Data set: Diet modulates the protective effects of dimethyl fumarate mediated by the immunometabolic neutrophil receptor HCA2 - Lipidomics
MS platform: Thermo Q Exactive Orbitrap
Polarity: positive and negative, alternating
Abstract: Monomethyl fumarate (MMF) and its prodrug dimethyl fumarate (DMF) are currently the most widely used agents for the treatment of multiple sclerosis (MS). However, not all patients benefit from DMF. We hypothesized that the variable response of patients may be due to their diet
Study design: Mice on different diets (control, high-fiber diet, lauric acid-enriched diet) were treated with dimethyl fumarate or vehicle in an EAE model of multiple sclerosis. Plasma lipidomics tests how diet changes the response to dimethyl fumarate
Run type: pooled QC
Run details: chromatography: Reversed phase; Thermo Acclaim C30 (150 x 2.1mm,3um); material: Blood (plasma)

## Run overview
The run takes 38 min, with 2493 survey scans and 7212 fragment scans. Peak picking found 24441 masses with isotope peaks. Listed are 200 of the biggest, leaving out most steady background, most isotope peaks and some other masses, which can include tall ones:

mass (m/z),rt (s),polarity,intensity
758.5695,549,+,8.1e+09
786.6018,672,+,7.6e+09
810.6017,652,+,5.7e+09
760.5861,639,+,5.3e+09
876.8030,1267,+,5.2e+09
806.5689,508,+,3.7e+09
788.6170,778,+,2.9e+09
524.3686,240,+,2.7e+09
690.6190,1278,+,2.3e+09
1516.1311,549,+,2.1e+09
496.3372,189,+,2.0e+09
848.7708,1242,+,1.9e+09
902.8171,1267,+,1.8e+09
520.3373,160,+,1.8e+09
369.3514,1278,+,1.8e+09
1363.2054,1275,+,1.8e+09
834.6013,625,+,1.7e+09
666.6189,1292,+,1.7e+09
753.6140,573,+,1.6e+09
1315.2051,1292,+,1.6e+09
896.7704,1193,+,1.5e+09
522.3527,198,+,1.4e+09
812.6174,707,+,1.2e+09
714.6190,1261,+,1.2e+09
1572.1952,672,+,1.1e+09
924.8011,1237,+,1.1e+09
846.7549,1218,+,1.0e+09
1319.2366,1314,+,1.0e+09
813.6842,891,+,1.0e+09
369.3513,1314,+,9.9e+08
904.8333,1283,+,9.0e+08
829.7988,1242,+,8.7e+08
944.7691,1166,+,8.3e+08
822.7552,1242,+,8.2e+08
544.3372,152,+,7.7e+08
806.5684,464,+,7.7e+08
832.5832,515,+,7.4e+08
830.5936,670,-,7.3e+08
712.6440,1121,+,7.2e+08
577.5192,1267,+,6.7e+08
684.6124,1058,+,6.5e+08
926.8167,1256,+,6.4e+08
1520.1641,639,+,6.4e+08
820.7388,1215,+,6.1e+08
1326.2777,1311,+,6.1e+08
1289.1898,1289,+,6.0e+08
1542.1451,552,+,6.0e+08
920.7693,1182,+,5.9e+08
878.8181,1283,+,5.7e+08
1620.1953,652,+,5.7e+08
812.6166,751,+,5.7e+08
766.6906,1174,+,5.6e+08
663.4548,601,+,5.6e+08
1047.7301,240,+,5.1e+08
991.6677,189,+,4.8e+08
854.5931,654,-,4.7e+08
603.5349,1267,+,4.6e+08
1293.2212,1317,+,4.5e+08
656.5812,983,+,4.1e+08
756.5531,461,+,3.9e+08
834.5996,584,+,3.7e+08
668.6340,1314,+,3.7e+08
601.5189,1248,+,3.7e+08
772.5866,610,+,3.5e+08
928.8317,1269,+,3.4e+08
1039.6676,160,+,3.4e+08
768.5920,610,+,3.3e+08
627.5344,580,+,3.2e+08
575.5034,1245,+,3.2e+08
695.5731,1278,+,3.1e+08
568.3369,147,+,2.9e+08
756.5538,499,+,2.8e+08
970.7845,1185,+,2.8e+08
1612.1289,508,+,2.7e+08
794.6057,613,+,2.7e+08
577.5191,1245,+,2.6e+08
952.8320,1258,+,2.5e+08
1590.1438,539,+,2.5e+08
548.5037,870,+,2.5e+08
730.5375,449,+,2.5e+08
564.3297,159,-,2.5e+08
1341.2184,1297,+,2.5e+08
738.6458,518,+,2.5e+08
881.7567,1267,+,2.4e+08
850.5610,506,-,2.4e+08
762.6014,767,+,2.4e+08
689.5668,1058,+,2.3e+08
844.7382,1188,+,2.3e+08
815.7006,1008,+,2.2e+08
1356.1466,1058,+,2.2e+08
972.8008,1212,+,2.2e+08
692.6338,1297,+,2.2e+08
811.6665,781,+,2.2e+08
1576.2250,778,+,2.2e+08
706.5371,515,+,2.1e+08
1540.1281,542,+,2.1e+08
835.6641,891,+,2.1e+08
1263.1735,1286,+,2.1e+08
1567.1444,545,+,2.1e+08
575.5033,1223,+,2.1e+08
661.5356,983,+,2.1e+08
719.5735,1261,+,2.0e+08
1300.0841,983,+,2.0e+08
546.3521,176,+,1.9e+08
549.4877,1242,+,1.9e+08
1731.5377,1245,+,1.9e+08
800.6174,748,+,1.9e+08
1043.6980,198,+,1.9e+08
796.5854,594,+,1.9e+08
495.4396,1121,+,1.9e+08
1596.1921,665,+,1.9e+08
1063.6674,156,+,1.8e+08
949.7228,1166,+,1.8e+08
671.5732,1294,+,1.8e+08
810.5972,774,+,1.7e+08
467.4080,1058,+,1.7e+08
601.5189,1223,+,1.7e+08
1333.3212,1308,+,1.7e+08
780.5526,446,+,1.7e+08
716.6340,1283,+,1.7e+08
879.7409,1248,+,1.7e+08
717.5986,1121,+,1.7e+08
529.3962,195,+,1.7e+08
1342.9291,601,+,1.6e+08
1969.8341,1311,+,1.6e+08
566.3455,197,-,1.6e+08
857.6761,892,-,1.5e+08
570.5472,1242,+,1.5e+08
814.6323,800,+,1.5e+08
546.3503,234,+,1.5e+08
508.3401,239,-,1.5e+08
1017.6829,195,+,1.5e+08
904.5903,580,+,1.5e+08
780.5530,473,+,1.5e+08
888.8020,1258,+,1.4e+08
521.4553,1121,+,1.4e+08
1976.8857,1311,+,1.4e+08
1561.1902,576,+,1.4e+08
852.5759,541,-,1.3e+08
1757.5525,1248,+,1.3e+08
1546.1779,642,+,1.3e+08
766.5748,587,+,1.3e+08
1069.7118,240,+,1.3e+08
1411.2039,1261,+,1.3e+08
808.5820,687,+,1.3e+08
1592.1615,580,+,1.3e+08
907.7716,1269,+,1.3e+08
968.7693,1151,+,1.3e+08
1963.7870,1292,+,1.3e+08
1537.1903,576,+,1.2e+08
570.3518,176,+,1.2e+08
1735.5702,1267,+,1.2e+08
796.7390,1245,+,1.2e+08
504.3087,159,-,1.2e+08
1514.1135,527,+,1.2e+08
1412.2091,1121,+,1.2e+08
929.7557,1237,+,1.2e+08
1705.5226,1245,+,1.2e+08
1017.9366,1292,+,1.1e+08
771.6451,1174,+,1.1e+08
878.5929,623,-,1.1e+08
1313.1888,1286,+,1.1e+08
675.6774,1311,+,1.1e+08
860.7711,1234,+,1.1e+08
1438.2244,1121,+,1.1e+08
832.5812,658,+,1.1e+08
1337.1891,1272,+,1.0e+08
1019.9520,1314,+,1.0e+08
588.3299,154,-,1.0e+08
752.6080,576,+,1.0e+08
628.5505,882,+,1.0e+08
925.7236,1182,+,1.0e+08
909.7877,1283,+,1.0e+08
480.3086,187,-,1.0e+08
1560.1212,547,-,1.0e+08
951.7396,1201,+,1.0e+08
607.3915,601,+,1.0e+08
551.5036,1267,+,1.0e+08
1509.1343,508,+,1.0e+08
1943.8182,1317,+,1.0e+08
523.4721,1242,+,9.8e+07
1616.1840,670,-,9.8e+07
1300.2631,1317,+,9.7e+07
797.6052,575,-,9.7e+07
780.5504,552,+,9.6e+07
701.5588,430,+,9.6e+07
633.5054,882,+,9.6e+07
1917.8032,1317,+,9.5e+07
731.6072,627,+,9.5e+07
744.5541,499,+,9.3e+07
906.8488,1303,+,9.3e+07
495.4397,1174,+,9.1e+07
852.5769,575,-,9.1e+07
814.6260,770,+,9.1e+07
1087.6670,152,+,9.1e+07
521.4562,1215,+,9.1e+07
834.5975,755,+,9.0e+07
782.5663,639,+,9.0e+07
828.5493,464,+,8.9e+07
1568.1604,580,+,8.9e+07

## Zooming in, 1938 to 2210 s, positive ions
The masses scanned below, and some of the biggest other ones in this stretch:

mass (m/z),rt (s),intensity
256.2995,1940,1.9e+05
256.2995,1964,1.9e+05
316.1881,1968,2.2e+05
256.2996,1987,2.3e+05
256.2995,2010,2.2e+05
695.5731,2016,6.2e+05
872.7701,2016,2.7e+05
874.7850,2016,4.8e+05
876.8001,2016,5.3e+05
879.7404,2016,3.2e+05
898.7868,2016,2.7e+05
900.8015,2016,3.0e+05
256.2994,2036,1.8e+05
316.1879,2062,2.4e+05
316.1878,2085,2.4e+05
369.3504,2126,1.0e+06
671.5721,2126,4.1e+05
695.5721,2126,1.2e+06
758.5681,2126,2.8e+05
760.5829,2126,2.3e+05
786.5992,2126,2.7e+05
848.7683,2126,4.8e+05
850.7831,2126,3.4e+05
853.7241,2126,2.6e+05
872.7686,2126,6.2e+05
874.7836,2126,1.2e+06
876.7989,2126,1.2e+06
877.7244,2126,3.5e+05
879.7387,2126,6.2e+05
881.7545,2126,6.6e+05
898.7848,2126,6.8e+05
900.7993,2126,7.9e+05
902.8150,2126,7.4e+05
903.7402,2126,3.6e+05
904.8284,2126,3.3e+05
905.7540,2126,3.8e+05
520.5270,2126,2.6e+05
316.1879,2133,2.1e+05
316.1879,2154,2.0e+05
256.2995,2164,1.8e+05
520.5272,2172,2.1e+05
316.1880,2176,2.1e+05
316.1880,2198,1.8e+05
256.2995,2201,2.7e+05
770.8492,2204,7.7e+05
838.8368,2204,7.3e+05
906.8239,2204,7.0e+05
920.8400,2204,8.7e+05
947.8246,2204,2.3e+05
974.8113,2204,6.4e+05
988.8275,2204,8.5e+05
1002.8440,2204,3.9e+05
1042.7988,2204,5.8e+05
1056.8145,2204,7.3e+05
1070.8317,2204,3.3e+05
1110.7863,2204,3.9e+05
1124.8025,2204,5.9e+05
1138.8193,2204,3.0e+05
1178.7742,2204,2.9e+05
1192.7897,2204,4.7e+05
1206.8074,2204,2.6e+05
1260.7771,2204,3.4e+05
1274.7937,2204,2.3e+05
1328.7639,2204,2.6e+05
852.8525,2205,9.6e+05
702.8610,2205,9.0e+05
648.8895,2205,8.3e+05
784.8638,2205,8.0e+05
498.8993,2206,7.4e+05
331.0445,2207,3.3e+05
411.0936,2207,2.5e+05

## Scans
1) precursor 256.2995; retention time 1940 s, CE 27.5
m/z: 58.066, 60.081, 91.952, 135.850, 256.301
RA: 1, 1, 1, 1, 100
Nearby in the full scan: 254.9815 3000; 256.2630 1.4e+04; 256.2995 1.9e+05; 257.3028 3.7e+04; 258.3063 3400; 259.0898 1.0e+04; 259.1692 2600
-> Tentatively Trimethyltetradecylammonium, CCCCCCCCCCCCCC[N+](C)(C)C or a related isomer (C17H38N, [M]+). Class: Organonitrogen compounds.
Peaks: 256.301 C17H38N+ (precursor); 60.081 C3H10N+ (loss of C14H28); 58.066 C3H8N+ (loss of C14H30)
Possible structures for C17H38N [M]+ (probability): 48% Trimethyltetradecylammonium, CCCCCCCCCCCCCC[N+](C)(C)C; 52% not listed

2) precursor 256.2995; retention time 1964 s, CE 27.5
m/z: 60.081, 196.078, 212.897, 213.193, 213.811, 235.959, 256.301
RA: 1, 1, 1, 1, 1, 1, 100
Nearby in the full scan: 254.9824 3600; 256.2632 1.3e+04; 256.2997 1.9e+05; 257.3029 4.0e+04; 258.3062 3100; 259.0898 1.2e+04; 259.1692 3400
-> Ion formula probably C17H38N+.

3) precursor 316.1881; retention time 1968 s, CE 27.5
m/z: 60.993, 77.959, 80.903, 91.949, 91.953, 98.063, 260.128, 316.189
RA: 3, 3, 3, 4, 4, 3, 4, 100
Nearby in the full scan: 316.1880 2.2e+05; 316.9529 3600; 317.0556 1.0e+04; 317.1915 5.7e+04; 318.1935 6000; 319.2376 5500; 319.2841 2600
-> Ion formula probably C17H27NNaO3+. This scan alone may not settle the call.

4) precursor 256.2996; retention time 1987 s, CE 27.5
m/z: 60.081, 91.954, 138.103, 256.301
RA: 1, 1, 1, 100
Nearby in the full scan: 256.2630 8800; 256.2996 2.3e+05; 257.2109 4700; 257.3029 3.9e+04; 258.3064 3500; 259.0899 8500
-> Ion formula C17H38N+; adduct and structure open.

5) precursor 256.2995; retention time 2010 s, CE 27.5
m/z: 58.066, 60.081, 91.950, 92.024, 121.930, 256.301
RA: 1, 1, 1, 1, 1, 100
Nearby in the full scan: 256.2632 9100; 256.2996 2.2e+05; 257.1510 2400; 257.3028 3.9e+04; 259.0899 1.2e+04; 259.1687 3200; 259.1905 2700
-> Ion formula C17H38N+; adduct and structure open.

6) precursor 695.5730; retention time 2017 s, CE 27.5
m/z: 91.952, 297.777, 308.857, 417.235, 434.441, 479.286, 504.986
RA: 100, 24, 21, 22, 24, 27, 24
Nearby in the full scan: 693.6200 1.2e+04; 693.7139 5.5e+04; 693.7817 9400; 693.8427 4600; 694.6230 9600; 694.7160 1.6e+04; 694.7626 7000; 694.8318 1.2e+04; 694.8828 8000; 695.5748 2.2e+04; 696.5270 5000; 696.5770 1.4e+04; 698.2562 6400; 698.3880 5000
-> Reads as inorganic or metal-containing ion.

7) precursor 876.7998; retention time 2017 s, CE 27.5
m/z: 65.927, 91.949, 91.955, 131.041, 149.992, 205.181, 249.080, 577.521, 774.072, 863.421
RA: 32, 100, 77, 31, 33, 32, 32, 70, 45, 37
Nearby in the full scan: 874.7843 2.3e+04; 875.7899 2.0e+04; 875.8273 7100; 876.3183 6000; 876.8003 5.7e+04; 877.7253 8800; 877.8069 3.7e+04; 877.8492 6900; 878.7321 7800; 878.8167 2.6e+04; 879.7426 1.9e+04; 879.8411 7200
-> Ion formula probably C55H106NO6+. Some main peaks are unassigned, so the spectrum may be mixed.

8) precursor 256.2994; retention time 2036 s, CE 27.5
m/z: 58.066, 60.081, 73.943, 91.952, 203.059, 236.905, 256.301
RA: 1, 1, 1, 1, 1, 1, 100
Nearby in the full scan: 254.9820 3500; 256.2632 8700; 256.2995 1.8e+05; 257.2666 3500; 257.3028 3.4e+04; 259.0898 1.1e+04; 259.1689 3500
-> Ion formula probably C17H38N+.

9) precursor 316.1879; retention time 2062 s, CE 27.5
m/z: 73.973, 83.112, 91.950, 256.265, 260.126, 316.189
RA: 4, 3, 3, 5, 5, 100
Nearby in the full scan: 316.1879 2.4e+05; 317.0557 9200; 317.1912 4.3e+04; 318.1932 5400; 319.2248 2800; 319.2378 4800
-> Ion formula probably C17H27NNaO3+. This scan alone may not settle the call.

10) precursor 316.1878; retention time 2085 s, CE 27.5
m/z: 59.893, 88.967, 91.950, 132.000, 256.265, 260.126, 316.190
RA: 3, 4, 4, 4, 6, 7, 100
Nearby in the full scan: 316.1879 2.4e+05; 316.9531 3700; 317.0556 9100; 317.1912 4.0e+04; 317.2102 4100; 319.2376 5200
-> Ion formula probably C17H27NNaO3+. This scan alone may not settle the call.

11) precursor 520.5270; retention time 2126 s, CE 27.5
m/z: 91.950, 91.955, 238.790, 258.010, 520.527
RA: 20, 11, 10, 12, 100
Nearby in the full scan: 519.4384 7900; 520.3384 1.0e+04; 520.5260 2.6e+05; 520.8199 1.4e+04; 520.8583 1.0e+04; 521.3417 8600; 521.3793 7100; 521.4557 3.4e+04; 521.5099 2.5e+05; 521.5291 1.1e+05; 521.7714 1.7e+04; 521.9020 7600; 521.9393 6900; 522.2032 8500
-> Reads as inorganic or metal-containing ion.

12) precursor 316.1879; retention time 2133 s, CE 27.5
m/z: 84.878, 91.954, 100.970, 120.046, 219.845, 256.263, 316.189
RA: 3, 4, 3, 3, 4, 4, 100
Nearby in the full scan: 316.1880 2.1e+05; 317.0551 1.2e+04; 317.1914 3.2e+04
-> Ion formula probably C17H27NNaO3+. This scan alone may not settle the call.

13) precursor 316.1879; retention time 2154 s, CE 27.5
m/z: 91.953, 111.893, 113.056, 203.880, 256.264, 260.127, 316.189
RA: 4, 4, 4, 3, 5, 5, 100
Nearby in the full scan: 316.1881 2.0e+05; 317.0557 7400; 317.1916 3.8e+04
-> Ion formula probably C17H27NNaO3+. This scan alone may not settle the call.

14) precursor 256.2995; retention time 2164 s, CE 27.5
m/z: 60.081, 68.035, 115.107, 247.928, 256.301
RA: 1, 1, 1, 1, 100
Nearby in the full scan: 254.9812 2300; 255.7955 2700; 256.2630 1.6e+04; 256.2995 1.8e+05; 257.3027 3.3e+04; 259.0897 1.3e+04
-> Ion formula C17H38N+; adduct and structure open.

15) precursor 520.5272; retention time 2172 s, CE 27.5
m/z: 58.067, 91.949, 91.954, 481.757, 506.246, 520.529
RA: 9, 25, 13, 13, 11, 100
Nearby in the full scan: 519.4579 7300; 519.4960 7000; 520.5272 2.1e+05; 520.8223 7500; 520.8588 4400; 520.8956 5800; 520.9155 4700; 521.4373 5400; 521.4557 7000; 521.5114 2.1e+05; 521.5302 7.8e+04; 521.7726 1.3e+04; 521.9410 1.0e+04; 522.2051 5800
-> Reads as inorganic or metal-containing ion.

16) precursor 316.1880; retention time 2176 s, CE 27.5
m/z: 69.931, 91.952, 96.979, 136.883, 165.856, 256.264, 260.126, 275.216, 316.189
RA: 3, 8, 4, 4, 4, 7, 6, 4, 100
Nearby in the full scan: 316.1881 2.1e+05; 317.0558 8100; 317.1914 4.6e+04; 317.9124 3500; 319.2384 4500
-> Ion formula probably C17H27NNaO3+. This scan alone may not settle the call.

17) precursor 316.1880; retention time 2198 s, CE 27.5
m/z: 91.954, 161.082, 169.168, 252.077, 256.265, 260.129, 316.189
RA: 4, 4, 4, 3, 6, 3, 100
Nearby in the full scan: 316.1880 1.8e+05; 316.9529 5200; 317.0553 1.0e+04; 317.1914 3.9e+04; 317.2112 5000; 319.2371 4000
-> Ion formula probably C17H27NNaO3+. This scan alone may not settle the call.

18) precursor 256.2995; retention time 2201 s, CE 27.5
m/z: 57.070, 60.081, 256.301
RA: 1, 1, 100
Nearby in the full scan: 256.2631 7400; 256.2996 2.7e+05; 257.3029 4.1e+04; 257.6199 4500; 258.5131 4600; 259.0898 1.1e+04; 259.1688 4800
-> Likely Trimethyltetradecylammonium, CCCCCCCCCCCCCC[N+](C)(C)C or a close isomer (C17H38N, [M]+). Class: Organonitrogen compounds.
Peaks: 256.301 C17H38N+ (precursor); 60.081 C3H10N+ (loss of C14H28); 57.070 C4H9+ (loss of C13H29N)
Possible structures for C17H38N [M]+ (probability): 47% Trimethyltetradecylammonium, CCCCCCCCCCCCCC[N+](C)(C)C; 53% not listed

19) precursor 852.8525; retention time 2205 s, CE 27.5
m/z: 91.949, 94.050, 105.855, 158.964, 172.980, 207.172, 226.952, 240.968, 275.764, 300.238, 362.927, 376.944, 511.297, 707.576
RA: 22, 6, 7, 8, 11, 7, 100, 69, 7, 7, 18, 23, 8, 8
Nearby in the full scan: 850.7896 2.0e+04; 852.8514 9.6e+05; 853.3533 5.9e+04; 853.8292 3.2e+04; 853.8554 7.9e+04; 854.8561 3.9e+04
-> Probably not a sample metabolite as such: salt cluster ion, C13H14O24Na13+.

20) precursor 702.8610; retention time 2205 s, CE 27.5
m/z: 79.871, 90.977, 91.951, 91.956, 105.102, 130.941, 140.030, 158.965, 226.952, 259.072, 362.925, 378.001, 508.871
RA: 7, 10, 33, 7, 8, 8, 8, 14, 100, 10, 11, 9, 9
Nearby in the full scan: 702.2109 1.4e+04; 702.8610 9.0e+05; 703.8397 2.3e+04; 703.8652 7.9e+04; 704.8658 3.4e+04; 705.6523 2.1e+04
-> Reads as salt cluster ion.

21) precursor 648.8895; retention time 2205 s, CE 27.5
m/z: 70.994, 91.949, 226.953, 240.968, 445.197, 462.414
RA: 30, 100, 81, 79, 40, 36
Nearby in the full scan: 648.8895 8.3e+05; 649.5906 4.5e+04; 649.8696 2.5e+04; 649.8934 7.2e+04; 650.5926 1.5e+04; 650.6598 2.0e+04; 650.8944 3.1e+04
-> Probably not a sample metabolite as such: salt cluster ion, C10H11O18Na10+.

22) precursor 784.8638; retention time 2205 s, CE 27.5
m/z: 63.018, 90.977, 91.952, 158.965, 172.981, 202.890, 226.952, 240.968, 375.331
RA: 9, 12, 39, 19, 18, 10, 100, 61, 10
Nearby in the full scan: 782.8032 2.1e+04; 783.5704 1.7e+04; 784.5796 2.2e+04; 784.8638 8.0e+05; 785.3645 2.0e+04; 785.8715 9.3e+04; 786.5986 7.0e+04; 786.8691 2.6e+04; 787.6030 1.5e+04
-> Probably not a sample metabolite as such: salt cluster ion, C12H13O22Na12+.

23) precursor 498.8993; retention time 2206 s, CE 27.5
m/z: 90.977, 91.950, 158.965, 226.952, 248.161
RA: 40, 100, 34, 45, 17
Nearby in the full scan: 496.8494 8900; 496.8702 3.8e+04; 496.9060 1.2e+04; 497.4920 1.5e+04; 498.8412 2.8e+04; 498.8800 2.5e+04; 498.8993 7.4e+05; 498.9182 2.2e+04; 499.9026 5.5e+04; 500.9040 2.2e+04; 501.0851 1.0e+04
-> Reads as salt cluster ion.

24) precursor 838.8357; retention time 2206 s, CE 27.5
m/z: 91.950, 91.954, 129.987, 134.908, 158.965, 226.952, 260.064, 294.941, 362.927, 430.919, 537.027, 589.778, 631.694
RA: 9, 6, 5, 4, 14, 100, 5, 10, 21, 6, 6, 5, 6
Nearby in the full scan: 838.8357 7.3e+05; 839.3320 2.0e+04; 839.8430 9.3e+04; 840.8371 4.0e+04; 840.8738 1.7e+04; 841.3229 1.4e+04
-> Reads as salt cluster ion.

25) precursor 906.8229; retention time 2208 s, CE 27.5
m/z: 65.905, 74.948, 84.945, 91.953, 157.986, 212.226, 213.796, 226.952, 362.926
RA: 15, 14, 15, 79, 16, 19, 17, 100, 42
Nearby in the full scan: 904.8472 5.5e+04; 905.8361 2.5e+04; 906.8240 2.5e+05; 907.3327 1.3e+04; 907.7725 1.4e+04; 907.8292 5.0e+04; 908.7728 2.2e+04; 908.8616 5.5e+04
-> Reads as salt cluster ion.

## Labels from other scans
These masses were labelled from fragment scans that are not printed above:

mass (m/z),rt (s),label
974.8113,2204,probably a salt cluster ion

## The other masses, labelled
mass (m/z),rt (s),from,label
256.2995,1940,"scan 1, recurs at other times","tentatively Trimethyltetradecylammonium or an isomer, C17H38N [M]+, usually a lab contaminant (perhaps background, or a peak's tail)"
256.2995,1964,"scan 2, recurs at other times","tentatively C17H38N+ (perhaps background, or a peak's tail)"
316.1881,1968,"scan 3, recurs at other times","tentatively C17H27NNaO3+ (perhaps background, or a peak's tail)"
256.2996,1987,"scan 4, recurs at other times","probably C17H38N+ (perhaps background, or a peak's tail)"
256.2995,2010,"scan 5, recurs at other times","probably C17H38N+ (perhaps background, or a peak's tail)"
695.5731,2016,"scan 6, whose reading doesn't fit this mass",no label
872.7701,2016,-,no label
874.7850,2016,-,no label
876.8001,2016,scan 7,tentatively C55H106NO6+ (the spectrum may be mixed)
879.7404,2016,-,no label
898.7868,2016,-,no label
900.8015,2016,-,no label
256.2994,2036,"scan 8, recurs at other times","tentatively C17H38N+ (perhaps background, or a peak's tail)"
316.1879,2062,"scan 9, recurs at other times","tentatively C17H27NNaO3+ (perhaps background, or a peak's tail)"
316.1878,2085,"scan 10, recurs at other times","tentatively C17H27NNaO3+ (perhaps background, or a peak's tail)"
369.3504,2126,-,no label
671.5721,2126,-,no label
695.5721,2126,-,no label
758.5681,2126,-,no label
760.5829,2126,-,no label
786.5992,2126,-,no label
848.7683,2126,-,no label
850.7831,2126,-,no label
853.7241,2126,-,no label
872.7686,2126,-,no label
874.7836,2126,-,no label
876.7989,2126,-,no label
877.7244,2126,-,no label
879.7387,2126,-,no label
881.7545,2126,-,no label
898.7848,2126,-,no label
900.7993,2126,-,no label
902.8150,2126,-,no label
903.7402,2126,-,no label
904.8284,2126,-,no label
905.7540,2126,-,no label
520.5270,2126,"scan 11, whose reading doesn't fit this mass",no label
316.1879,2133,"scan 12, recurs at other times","tentatively C17H27NNaO3+ (perhaps background, or a peak's tail)"
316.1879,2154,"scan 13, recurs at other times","tentatively C17H27NNaO3+ (perhaps background, or a peak's tail)"
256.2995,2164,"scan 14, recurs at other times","probably C17H38N+ (perhaps background, or a peak's tail)"
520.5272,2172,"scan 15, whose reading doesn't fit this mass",no label
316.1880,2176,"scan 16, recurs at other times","tentatively C17H27NNaO3+ (perhaps background, or a peak's tail)"
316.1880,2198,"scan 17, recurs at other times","tentatively C17H27NNaO3+ (perhaps background, or a peak's tail)"
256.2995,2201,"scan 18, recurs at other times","likely Trimethyltetradecylammonium or an isomer, C17H38N [M]+, usually a lab contaminant (perhaps background, or a peak's tail)"
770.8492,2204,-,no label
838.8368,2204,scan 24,probably a salt cluster ion
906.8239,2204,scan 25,probably a salt cluster ion
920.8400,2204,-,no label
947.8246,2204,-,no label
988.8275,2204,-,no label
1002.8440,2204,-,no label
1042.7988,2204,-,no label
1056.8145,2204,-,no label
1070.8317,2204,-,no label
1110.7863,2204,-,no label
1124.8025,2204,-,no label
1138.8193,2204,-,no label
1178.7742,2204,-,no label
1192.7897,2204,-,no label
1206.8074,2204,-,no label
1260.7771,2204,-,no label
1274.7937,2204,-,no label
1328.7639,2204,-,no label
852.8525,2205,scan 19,probably a salt cluster ion
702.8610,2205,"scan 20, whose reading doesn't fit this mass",no label
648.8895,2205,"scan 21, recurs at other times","probably a salt cluster ion (perhaps background, or a peak's tail)"
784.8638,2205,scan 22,probably a salt cluster ion
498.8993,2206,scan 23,probably a salt cluster ion
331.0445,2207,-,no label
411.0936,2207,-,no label